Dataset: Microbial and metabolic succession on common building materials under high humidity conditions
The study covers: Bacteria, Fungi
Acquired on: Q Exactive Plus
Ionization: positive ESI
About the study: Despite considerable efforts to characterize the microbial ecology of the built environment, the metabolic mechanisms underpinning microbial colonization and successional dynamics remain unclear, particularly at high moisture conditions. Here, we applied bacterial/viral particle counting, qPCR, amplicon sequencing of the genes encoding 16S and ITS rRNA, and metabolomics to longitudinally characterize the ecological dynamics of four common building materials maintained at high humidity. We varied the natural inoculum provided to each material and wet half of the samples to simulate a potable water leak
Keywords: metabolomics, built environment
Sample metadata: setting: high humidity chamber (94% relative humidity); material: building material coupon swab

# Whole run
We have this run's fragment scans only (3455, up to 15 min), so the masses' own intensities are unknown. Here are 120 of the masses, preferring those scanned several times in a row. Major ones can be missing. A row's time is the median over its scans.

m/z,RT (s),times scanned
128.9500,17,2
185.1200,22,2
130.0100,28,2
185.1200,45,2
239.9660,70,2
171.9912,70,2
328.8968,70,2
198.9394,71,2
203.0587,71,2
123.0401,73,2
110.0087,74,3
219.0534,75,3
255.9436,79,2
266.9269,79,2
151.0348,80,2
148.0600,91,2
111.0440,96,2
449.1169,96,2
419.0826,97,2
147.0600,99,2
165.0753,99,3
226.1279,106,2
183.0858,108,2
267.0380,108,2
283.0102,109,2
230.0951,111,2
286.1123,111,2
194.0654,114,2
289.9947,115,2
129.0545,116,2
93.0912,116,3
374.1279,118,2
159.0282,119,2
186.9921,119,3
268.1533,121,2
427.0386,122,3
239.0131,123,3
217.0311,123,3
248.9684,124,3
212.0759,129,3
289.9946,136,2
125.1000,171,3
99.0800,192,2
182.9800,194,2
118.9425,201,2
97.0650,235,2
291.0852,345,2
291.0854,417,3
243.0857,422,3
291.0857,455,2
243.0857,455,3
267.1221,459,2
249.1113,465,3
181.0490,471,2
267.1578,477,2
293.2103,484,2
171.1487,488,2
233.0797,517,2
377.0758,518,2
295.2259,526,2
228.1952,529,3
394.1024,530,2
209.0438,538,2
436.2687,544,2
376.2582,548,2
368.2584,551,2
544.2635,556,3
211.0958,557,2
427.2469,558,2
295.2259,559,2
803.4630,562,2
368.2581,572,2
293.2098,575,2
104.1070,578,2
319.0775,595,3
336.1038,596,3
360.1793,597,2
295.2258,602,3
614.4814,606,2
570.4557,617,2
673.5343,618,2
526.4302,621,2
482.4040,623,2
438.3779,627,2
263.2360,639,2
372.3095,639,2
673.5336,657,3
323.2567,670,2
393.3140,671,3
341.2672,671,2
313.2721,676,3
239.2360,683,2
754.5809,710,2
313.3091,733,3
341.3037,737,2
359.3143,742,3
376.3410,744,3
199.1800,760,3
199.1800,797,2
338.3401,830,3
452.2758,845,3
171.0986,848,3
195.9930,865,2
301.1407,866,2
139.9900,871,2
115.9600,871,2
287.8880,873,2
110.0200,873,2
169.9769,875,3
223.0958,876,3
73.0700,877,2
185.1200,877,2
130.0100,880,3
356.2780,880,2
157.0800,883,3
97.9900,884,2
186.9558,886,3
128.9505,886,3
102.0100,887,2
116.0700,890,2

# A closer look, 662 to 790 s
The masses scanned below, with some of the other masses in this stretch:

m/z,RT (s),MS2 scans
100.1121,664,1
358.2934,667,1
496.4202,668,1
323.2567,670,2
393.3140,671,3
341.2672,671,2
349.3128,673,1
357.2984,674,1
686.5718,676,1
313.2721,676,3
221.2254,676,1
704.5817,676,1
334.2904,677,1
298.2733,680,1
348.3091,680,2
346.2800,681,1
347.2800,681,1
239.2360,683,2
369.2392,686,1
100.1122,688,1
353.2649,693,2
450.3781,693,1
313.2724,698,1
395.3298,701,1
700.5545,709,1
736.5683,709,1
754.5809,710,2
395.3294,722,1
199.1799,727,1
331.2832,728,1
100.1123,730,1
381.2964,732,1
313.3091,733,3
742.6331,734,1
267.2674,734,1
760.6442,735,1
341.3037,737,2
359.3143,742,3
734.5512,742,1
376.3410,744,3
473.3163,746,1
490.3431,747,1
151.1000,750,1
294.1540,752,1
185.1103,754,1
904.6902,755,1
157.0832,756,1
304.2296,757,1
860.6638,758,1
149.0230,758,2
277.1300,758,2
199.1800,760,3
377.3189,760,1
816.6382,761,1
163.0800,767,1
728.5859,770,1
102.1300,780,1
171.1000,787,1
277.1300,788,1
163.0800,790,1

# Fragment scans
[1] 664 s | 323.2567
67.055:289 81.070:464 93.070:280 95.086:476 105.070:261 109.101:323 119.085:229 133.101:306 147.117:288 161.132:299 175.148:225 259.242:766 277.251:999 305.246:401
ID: The ion is C20H35O3+. (p = 1.00).
Fragment ions: 277.251 C19H33O+ (loss of CH2O2); 259.242 C19H31+ (loss of CH2O2 + H2O); 175.148 C13H19+ (loss of C7H16O3); 161.132 C12H17+ (loss of C8H18O3); 147.117 C11H15+ (loss of C9H20O3); 133.101 C10H13+ (loss of C10H22O3); 119.085 C9H11+; 109.101 C8H13+; 105.070 C8H9+; 95.086 C7H11+; 93.070 C7H9+; 81.070 C6H9+; 67.055 C5H7+

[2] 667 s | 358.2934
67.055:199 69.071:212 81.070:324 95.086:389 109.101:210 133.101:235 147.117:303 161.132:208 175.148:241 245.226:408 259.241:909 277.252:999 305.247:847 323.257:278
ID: Level 3: related to the [M+NH4]+ ion of Nephrosteranic acid, CCCCCCCCCCCC1OC(=O)C(C)C1C(=O)O, with +C3H6 (+42.0470 Da). Ion C20H40NO4+, neutral C20H36O4. The scaffold is a hypothesis.
Fragment ions: 323.257 C20H35O3+ (loss of H2O + NH3); 305.247 C20H33O2+ (loss of 2 H2O + NH3); 277.252 C19H33O+; 259.241 C19H31+; 175.148 C13H19+; 161.132 C12H17+; 147.117 C11H15+; 133.101 C10H13+; 109.101 C8H13+; 95.086 C7H11+; 81.070 C6H9+; 69.071 C5H9+; 67.055 C5H7+

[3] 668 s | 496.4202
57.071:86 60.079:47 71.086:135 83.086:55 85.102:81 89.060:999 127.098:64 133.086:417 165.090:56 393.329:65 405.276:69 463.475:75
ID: [M+NH4]+ of C26H54O7; a weak lead is 3,6,9,12,15,18-Hexaoxadotriacontan-1-ol, CCCCCCCCCCCCCCOCCOCCOCCOCCOCCOCCO or something close to it. (p = 0.56).
Fragment ions: 165.090 C10H13O2+; 85.102 C6H13+; 83.086 C6H11+; 71.086 C5H11+; 57.071 C4H9+

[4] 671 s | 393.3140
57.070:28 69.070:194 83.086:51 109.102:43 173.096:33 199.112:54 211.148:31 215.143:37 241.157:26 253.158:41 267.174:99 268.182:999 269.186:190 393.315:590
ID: The ion is C28H41O+. (p = 0.95).
Fragment ions: 393.315 C28H41O+ precursor; 268.182 C19H24O+•; 267.174 C19H23O+ (loss of C9H18); 253.158 C18H21O+ (loss of C10H20); 199.112 C14H15O+ (loss of C14H26); 109.102 C8H13+; 83.086 C6H11+; 69.070 C5H9+

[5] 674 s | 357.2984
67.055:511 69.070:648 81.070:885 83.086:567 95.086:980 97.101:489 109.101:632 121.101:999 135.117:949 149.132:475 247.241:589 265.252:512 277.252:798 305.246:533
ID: [M+H]+ of MG 18:1, C21H40O4. (p = 0.94).
Fragment ions: 305.246 C20H33O2+; 277.252 C19H33O+; 265.252 C18H33O+ (loss of C3H8O3); 247.241 C18H31+; 149.132 C11H17+; 135.117 C10H15+; 121.101 C9H13+; 109.101 C8H13+; 97.101 C7H13+; 95.086 C7H11+; 83.086 C6H11+; 81.070 C6H9+; 69.070 C5H9+; 67.055 C5H7+

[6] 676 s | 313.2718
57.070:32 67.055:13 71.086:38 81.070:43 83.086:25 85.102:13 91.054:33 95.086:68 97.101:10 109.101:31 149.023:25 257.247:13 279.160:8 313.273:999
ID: The ion is C19H37O3+. (p = 1.00).
Fragment ions: 313.273 C19H37O3+ precursor; 257.247 C16H33O2+ (loss of C3H4O); 109.101 C8H13+; 97.101 C7H13+; 95.086 C7H11+; 91.054 C7H7+; 85.102 C6H13+; 83.086 C6H11+; 81.070 C6H9+; 71.086 C5H11+; 67.055 C5H7+; 57.070 C4H9+

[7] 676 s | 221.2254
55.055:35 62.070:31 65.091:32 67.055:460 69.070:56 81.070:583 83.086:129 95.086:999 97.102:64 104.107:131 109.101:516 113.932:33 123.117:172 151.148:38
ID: The ion is C16H29+. (p = 1.00).
Fragment ions: 123.117 C9H15+ (loss of C7H14); 109.101 C8H13+ (loss of C8H16); 97.102 C7H13+ (loss of C9H16); 95.086 C7H11+ (loss of C9H18); 83.086 C6H11+ (loss of C10H18); 81.070 C6H9+ (loss of C10H20); 69.070 C5H9+ (loss of C11H20); 67.055 C5H7+ (loss of C11H22)

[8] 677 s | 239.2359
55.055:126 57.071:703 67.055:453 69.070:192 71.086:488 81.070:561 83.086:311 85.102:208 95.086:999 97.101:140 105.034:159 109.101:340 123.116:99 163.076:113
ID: The ion is C16H31O+. (p = 1.00). Class: Fatty Acyls.
Fragment ions: 123.116 C9H15+ (loss of C7H16O); 109.101 C8H13+ (loss of C8H18O); 97.101 C7H13+ (loss of C9H18O); 95.086 C7H11+ (loss of C9H20O); 85.102 C6H13+ (loss of C10H18O); 83.086 C6H11+ (loss of C10H20O); 81.070 C6H9+ (loss of C10H22O); 71.086 C5H11+ (loss of C11H20O); 69.070 C5H9+ (loss of C11H22O); 67.055 C5H7+ (loss of C11H24O); 57.071 C4H9+ (loss of C12H22O); 55.055 C4H7+ (loss of C12H24O)

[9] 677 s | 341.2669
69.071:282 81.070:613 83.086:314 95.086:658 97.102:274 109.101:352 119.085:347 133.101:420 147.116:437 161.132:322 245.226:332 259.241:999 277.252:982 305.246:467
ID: Elutes with scan 2, and together they fit one molecule, C20H36O4, as [M+NH4]+ there and [M+H]+ here. So this ion is probably C20H37O4+.
Fragment ions: 305.246 C20H33O2+ (loss of 2 H2O); 277.252 C19H33O+ (loss of CH2O2 + H2O); 259.241 C19H31+; 161.132 C12H17+; 147.116 C11H15+; 133.101 C10H13+; 119.085 C9H11+; 109.101 C8H13+; 97.102 C7H13+; 95.086 C7H11+; 83.086 C6H11+; 81.070 C6H9+; 69.071 C5H9+

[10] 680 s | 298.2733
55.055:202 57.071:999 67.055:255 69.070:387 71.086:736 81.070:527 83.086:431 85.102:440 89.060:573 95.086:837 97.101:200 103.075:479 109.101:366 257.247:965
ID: The ion is C18H36NO2+. (p = 1.00).
Fragment ions: 257.247 C16H33O2+ (loss of C2H3N); 109.101 C8H13+ (loss of C10H23NO2); 103.075 C5H11O2+ (loss of C13H25N); 97.101 C7H13+; 95.086 C7H11+; 85.102 C6H13+; 83.086 C6H11+; 81.070 C6H9+; 71.086 C5H11+; 69.070 C5H9+; 67.055 C5H7+; 57.071 C4H9+; 55.055 C4H7+

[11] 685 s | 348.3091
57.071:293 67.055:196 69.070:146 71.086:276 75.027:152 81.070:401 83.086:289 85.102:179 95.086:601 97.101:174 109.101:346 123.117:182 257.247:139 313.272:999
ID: C19H38O4, [M+NH4]+: MG 16:0 or an isomer (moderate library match).
Fragment ions: 313.272 C19H37O3+ (loss of H2O + NH3); 257.247 C16H33O2+ (loss of C3H9NO2); 123.117 C9H15+; 109.101 C8H13+; 97.101 C7H13+; 95.086 C7H11+; 85.102 C6H13+; 83.086 C6H11+; 81.070 C6H9+; 71.086 C5H11+

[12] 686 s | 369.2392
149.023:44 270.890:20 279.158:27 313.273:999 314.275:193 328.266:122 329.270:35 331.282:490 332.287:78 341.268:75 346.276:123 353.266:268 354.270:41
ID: Tentatively the lipid MG 16:0 (C19H38O4, [M+K]+). Much of the strong signal is not assigned to this ion.

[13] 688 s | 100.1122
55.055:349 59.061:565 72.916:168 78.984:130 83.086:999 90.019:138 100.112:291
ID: The ion is C6H14N+. (p = 1.00).
Fragment ions: 100.112 C6H14N+ precursor; 83.086 C6H11+ (loss of NH3); 55.055 C4H7+ (loss of C2H7N)

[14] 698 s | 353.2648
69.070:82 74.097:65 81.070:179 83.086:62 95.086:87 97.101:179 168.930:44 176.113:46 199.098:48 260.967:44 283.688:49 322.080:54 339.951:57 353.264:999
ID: The ion is C19H38NaO4+. This ion alone may not settle the call.

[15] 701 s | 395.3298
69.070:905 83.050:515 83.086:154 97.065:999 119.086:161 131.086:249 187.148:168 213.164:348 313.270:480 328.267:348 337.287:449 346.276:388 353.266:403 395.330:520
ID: Ion formula probably C28H43O+. (p = 0.89).
Fragment ions: 395.330 C28H43O+ precursor; 337.287 C25H37+ (loss of C3H6O); 213.164 C16H21+ (loss of C12H22O); 187.148 C14H19+; 131.086 C10H11+; 119.086 C9H11+; 97.065 C6H9O+; 83.086 C6H11+; 83.050 C5H7O+; 69.070 C5H9+
Candidates for C28H42O [M+H]+, with the chance of each: C=CC(C)CCCC(C)C1CCC2C3=CCC4=CC(=O)CCC4(C)C3CCC21C (0.19); CC(C)=CCCC(C)C1CCCC2C3=CCC4=CC(=O)CCC4(C)C3CCC21C (0.11); CC(C)=C(C)C=CC(C)C1CCC2C3=CC=C4CCCC(O)C4(C)C3CCC21C (0.06); none of these (0.64)

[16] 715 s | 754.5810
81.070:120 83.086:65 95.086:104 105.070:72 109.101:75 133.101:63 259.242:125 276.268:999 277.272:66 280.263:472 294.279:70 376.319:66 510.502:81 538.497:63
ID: C43H80NO9+; most likely C43H79NO9 as [M+H]+. No structure assigned. (p = 0.92).
Fragment ions: 510.502 C36H64N+; 376.319 C24H42NO2+; 294.279 C19H36NO+; 280.263 C18H34NO+; 276.268 C19H34N+; 259.242 C19H31+; 133.101 C10H13+; 109.101 C8H13+; 105.070 C8H9+; 95.086 C7H11+; 83.086 C6H11+; 81.070 C6H9+

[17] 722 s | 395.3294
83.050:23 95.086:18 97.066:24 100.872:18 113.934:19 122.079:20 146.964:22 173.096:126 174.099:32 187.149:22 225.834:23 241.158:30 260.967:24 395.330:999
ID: Ion formula probably C28H43O+. (p = 0.55).
Fragment ions: 395.330 C28H43O+ precursor; 241.158 C17H21O+ (loss of C11H22); 173.096 C12H13O+; 97.066 C6H9O+; 95.086 C7H11+; 83.050 C5H7O+
Candidates for C28H42O [M+H]+, with the chance of each: C=CC(C)CCCC(C)C1CCC2C3=CCC4=CC(=O)CCC4(C)C3CCC21C (0.13); Cc1c2c(cc3c1CCC1(C)C3CCC1C(C)CCC(C)C(C)C)CCC(=O)C2 (0.08); CC(C)CCCC(C)C1CCC2C3C=CC4=CC(=O)C5CC5C4(C)C3CCC12C (0.07); none of these (0.72)

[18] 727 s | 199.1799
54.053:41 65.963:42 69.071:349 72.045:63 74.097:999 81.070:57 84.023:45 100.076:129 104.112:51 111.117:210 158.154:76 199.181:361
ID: Ion formula probably C11H23N2O+. (p = 0.81).
Fragment ions: 199.181 C11H23N2O+ precursor; 158.154 C9H20NO+ (loss of C2H3N); 111.117 C8H15+ (loss of C3H8N2O); 100.076 C5H10NO+ (loss of C6H13N); 81.070 C6H9+ (loss of C5H14N2O); 74.097 C4H12N+ (loss of C7H11NO); 72.045 C3H6NO+ (loss of C8H17N); 69.071 C5H9+ (loss of C6H14N2O)
Candidates for C11H22N2O [M+H]+, with the chance of each: N-(2,2,6,6-tetramethylpiperidin-4-yl)acetamide, CC(=O)NC1CC(C)(C)NC(C)(C)C1 (0.14); 3-cyclohexyl-1,1-diethylurea, CCN(CC)C(=O)NC1CCCCC1 (0.05); none of these (0.81)

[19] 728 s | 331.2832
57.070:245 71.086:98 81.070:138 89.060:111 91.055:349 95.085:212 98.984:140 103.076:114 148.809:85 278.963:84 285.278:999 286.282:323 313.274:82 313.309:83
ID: The ion is C19H39O4+. (p = 0.99).
Fragment ions: 313.274 C19H37O3+ (loss of H2O); 285.278 C18H37O2+ (loss of CH2O2); 103.076 C5H11O2+; 95.085 C7H11+; 91.055 C7H7+; 81.070 C6H9+; 71.086 C5H11+; 57.070 C4H9+

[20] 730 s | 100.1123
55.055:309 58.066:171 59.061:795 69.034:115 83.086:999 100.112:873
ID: C6H14N+; most likely C6H13N as [M+H]+. No structure assigned. (p = 0.94).
Fragment ions: 100.112 C6H14N+ precursor; 83.086 C6H11+ (loss of NH3); 58.066 C3H8N+ (loss of C3H6); 55.055 C4H7+ (loss of C2H7N)
Candidates for C6H13N [M+H]+, with the chance of each: Cyclohexylamine, NC1CCCCC1 (0.34); 1,2-dimethylcyclobutan-1-amine, CC1CCC1(C)N (0.07); none of these (0.59)

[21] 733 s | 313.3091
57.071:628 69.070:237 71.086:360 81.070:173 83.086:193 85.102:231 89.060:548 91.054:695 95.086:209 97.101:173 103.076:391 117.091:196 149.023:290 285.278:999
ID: C20H41O2+; most likely C20H40O2 as [M+H]+. No structure assigned. (p = 0.95).
Fragment ions: 285.278 C18H37O2+ (loss of C2H4); 117.091 C6H13O2+ (loss of C14H28); 103.076 C5H11O2+; 97.101 C7H13+; 95.086 C7H11+; 85.102 C6H13+; 83.086 C6H11+; 81.070 C6H9+; 71.086 C5H11+; 69.070 C5H9+; 57.071 C4H9+
Candidates for C20H40O2 [M+H]+, with the chance of each: ethyl stearate, CCCCCCCCCCCCCCCCCC(=O)OCC (0.34); eicosanoate, CCCCCCCCCCCCCCCCCCCC(=O)O (0.07); none of these (0.59)

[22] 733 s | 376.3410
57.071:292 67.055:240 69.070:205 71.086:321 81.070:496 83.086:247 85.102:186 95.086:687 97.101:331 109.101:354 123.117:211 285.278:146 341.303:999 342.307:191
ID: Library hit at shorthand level: MG 18:0 | C21H42O4 | [M+NH4]+. Branching and the place of the chain on the backbone are not determined.
Fragment ions: 341.303 C21H41O3+ (loss of H2O + NH3); 285.278 C18H37O2+ (loss of C3H9NO2); 123.117 C9H15+; 109.101 C8H13+; 97.101 C7H13+; 95.086 C7H11+; 85.102 C6H13+; 83.086 C6H11+; 81.070 C6H9+; 71.086 C5H11+

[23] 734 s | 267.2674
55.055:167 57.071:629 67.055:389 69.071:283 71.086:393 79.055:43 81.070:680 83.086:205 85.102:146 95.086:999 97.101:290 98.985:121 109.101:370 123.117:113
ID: The ion is C18H35O+. (p = 1.00).
Fragment ions: 123.117 C9H15+ (loss of C9H20O); 109.101 C8H13+ (loss of C10H22O); 97.101 C7H13+ (loss of C11H22O); 95.086 C7H11+ (loss of C11H24O); 85.102 C6H13+ (loss of C12H22O); 83.086 C6H11+ (loss of C12H24O); 81.070 C6H9+ (loss of C12H26O); 79.055 C6H7+; 71.086 C5H11+ (loss of C13H24O); 69.071 C5H9+ (loss of C13H26O); 67.055 C5H7+; 57.071 C4H9+; 55.055 C4H7+

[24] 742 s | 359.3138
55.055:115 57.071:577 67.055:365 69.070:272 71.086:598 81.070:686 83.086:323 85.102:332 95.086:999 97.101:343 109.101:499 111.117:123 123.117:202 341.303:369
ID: Comes out with scan 22, and together they fit one molecule, C21H42O4, as [M+NH4]+ there and [M+H]+ here. C21H42O4, seen as [M+H]+: MG 18:0.
Fragment ions: 341.303 C21H41O3+ (loss of H2O); 123.117 C9H15+; 111.117 C8H15+; 109.101 C8H13+; 97.101 C7H13+; 95.086 C7H11+; 85.102 C6H13+; 83.086 C6H11+; 81.070 C6H9+; 71.086 C5H11+; 69.070 C5H9+; 67.055 C5H7+; 57.071 C4H9+; 55.055 C4H7+

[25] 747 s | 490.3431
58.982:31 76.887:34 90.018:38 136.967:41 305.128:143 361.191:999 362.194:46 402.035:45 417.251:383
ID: Ion formula probably C29H49NO3P+. This ion alone may not settle the call. (p = 0.74).
Fragment ions: 361.191 C21H30O3P+ (loss of C8H19N)

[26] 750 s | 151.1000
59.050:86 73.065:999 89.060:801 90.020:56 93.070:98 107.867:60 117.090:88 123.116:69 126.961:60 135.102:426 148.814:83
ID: By mass alone: 93.070 C7H9+.

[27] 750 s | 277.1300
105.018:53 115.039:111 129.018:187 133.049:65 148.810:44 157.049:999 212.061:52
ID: By mass alone: 115.039 C5H7O3+, 105.018 C3H5O4+. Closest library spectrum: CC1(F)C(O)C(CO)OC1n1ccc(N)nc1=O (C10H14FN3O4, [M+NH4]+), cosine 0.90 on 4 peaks; too weak to name it.

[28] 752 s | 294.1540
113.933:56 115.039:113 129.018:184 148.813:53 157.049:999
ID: [M+NH4]+ of C12H20O7; probably Triethyl citrate, CCOC(=O)CC(O)(CC(=O)OCC)C(=O)OCC or a near isomer. (p = 0.80).
Fragment ions: 157.049 C7H9O4+; 129.018 C5H5O4+; 115.039 C5H7O3+ (loss of C7H17NO4)
Candidates for C12H20O7 [M+NH4]+, with the chance of each: Triethyl citrate, CCOC(=O)CC(O)(CC(=O)OCC)C(=O)OCC (0.15); triethyl 1-hydroxypropane-1,2,3-tricarboxylate, CCOC(=O)CC(C(=O)OCC)C(O)C(=O)OCC (0.04); none of these (0.81)

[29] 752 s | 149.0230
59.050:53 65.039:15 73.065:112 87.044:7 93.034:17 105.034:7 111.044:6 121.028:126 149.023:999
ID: The ion is C8H5O3+.

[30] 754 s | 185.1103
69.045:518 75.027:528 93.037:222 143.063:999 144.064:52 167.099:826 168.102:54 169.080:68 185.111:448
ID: Mass differences fit H2O to 167.099, C3H6 to 143.063. By mass alone: 69.045 C3H5N2+.

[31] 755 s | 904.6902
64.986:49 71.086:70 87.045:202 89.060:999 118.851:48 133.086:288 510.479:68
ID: C46H98NO15+; most likely C46H94O15 as [M+NH4]+. No structure assigned. (p = 0.90).
Fragment ions: 133.086 C6H13O3+; 89.060 C4H9O2+; 87.045 C4H7O2+; 71.086 C5H11+
Candidates for C46H94O15 [M+NH4]+, with the chance of each: CCCCCCCCCCCCCCCCCCOCCOCCOCCOCCOCCOCCOCCOCCOCCOCCOCCOCCOCCOCCO (0.49); none of these (0.51)

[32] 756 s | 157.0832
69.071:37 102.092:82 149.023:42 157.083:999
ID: Ion formula probably C6H14NaO3+. This ion alone may not settle the call.

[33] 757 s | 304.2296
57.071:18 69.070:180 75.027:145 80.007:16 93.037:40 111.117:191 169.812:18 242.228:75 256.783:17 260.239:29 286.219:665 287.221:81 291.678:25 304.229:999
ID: Mass differences fit H2O to 286.219. Formula candidates: C16H34NO2S+ 0.52. Top candidate: [M+H]+ of C16H33NO2S. If C16H34NO2S+: assigned product ions: 286.219 C16H32NOS+, 111.117 C8H15+, 93.037 C3H9OS+, 75.027 C3H7S+, 69.070 C5H9+.

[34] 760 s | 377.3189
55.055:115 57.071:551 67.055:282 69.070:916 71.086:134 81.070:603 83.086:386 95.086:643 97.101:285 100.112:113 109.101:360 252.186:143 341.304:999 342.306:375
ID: C28H41+; most likely C28H44O2 as [M+H-2H2O]+. No structure assigned. (p = 0.70). Class: Steroids and steroid derivatives. This scan alone may not settle the call.
Fragment ions: 109.101 C8H13+; 97.101 C7H13+; 95.086 C7H11+; 83.086 C6H11+; 81.070 C6H9+; 71.086 C5H11+; 69.070 C5H9+; 67.055 C5H7+; 57.071 C4H9+; 55.055 C4H7+
Candidates for C28H44O2 [M+H-2H2O]+, with the chance of each: 5,6-Epoxyergosterol, CC(C)C(C)C=CC(C)C1CCC2C3=CC4OC45CC(O)CCC5(C)C3CCC21C (0.17); CC(C)C(C)C=CC(C)C1CCC2C3=CCC4(O)CC(O)CCC4(C)C3=CCC21C (in silico) (0.04); CC(C)C(C)C=CC(C)C1CCC2C3=CC(O)C4=CC(O)CCC4(C)C3CCC21C (in silico) (0.03); none of these (0.76)

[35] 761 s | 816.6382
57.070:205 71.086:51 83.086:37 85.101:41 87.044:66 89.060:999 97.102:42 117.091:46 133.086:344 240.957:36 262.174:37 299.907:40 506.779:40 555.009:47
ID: C42H90NO13+; most likely C42H86O13 as [M+NH4]+. No structure assigned. (p = 0.95).
Fragment ions: 133.086 C6H13O3+; 117.091 C6H13O2+; 97.102 C7H13+; 89.060 C4H9O2+; 87.044 C4H7O2+; 85.101 C6H13+; 71.086 C5H11+; 57.070 C4H9+
Candidates for C42H86O13 [M+NH4]+, with the chance of each: CCCCCCCCCCCCCCCCCCOCCOCCOCCOCCOCCOCCOCCOCCOCCOCCOCCOCCO (0.49); none of these (0.51)

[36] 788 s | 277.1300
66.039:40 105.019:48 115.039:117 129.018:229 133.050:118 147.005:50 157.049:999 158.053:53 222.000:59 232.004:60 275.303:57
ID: By mass alone: 133.050 C5H9O4+, 115.039 C5H7O3+.

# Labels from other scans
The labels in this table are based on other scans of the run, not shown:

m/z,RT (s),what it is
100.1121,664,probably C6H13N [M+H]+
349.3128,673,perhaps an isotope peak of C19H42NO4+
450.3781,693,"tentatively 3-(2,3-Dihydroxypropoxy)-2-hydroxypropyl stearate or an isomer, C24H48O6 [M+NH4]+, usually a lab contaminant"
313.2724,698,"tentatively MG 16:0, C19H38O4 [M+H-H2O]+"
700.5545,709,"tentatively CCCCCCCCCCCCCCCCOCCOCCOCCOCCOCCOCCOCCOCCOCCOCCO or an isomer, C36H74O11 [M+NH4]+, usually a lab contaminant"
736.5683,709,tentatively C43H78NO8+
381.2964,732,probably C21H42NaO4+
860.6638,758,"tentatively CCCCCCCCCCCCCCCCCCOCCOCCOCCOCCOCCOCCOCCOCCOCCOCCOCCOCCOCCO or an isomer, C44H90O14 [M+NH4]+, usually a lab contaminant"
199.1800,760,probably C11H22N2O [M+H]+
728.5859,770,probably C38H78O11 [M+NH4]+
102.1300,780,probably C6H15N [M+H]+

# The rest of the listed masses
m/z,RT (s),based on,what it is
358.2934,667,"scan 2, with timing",probably [M+NH4]+ of the molecule that gives 341.2672 (C20H36O4)
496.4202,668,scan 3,"tentatively 3,6,9,12,15,18-Hexaoxadotriacontan-1-ol or an isomer, C26H54O7 [M+NH4]+, usually a lab contaminant"
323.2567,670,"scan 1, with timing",probably [M+H-H2O]+ of the molecule that gives 341.2672 (C20H36O4)
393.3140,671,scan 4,C28H41O+
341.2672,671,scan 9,probably C20H36O4 [M+H]+
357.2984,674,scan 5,"MG 18:1, C21H40O4 [M+H]+"
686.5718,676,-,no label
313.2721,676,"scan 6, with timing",probably [M+H-H2O]+ of the molecule that gives 348.3091 (tentatively MG 16:0 or an isomer)
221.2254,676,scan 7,C16H29+
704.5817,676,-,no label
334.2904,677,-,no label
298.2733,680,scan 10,C18H36NO2+
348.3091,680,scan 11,"tentatively MG 16:0 or an isomer, C19H38O4 [M+NH4]+"
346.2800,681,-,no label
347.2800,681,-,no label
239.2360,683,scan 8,C16H31O+
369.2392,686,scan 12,"tentatively MG 16:0, C19H38O4 [M+K]+ (the spectrum may be mixed)"
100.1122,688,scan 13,C6H14N+
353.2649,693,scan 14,probably C19H38NaO4+
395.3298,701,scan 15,tentatively C28H43O+
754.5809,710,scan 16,probably C43H79NO9 [M+H]+
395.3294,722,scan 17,tentatively C28H43O+
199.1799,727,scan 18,tentatively C11H23N2O+
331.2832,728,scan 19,C19H39O4+
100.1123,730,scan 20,probably C6H13N [M+H]+
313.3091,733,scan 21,probably C20H40O2 [M+H]+
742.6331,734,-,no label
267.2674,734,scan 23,C18H35O+
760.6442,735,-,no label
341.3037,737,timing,probably [M+H-H2O]+ of the molecule that gives 359.3143 (putatively MG 18:0)
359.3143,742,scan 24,"putatively MG 18:0, C21H42O4 [M+H]+"
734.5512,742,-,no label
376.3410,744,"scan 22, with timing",probably [M+NH4]+ of the molecule that gives 359.3143 (putatively MG 18:0)
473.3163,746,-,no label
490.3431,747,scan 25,tentatively C29H49NO3P+
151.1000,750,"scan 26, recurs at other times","no label (perhaps background, or a peak's tail)"
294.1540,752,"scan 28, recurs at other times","likely Triethyl citrate or an isomer, C12H20O7 [M+NH4]+, usually a lab contaminant (perhaps background, or a peak's tail)"
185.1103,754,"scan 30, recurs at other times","no label (perhaps background, or a peak's tail)"
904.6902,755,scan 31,probably C46H94O15 [M+NH4]+
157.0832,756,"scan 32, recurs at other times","tentatively C6H14NaO3+ (perhaps background, or a peak's tail)"
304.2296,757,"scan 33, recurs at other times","no label (perhaps background, or a peak's tail)"
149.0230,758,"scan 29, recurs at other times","probably C8H5O3+ (perhaps background, or a peak's tail)"
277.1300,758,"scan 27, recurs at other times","no label (perhaps background, or a peak's tail)"
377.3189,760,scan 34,probably C28H44O2 [M+H-2H2O]+
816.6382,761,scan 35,probably C42H86O13 [M+NH4]+
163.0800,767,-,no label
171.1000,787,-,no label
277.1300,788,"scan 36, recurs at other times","no label (perhaps background, or a peak's tail)"
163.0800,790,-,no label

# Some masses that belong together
- At 671 s, 3 masses probably come from one molecule, C20H36O4: 341.2672 [M+H]+, 358.2934 [M+NH4]+ and 323.2567 [M+H-H2O]+.
- At 680 s, 2 masses probably come from one molecule, tentatively MG 16:0 or an isomer (C19H38O4): 348.3091 [M+NH4]+ and 313.2721 [M+H-H2O]+.
- At 742 s, 3 masses probably come from one molecule, putatively MG 18:0 (C21H42O4): 359.3143 [M+H]+, 376.3410 [M+NH4]+ and 341.3037 [M+H-H2O]+.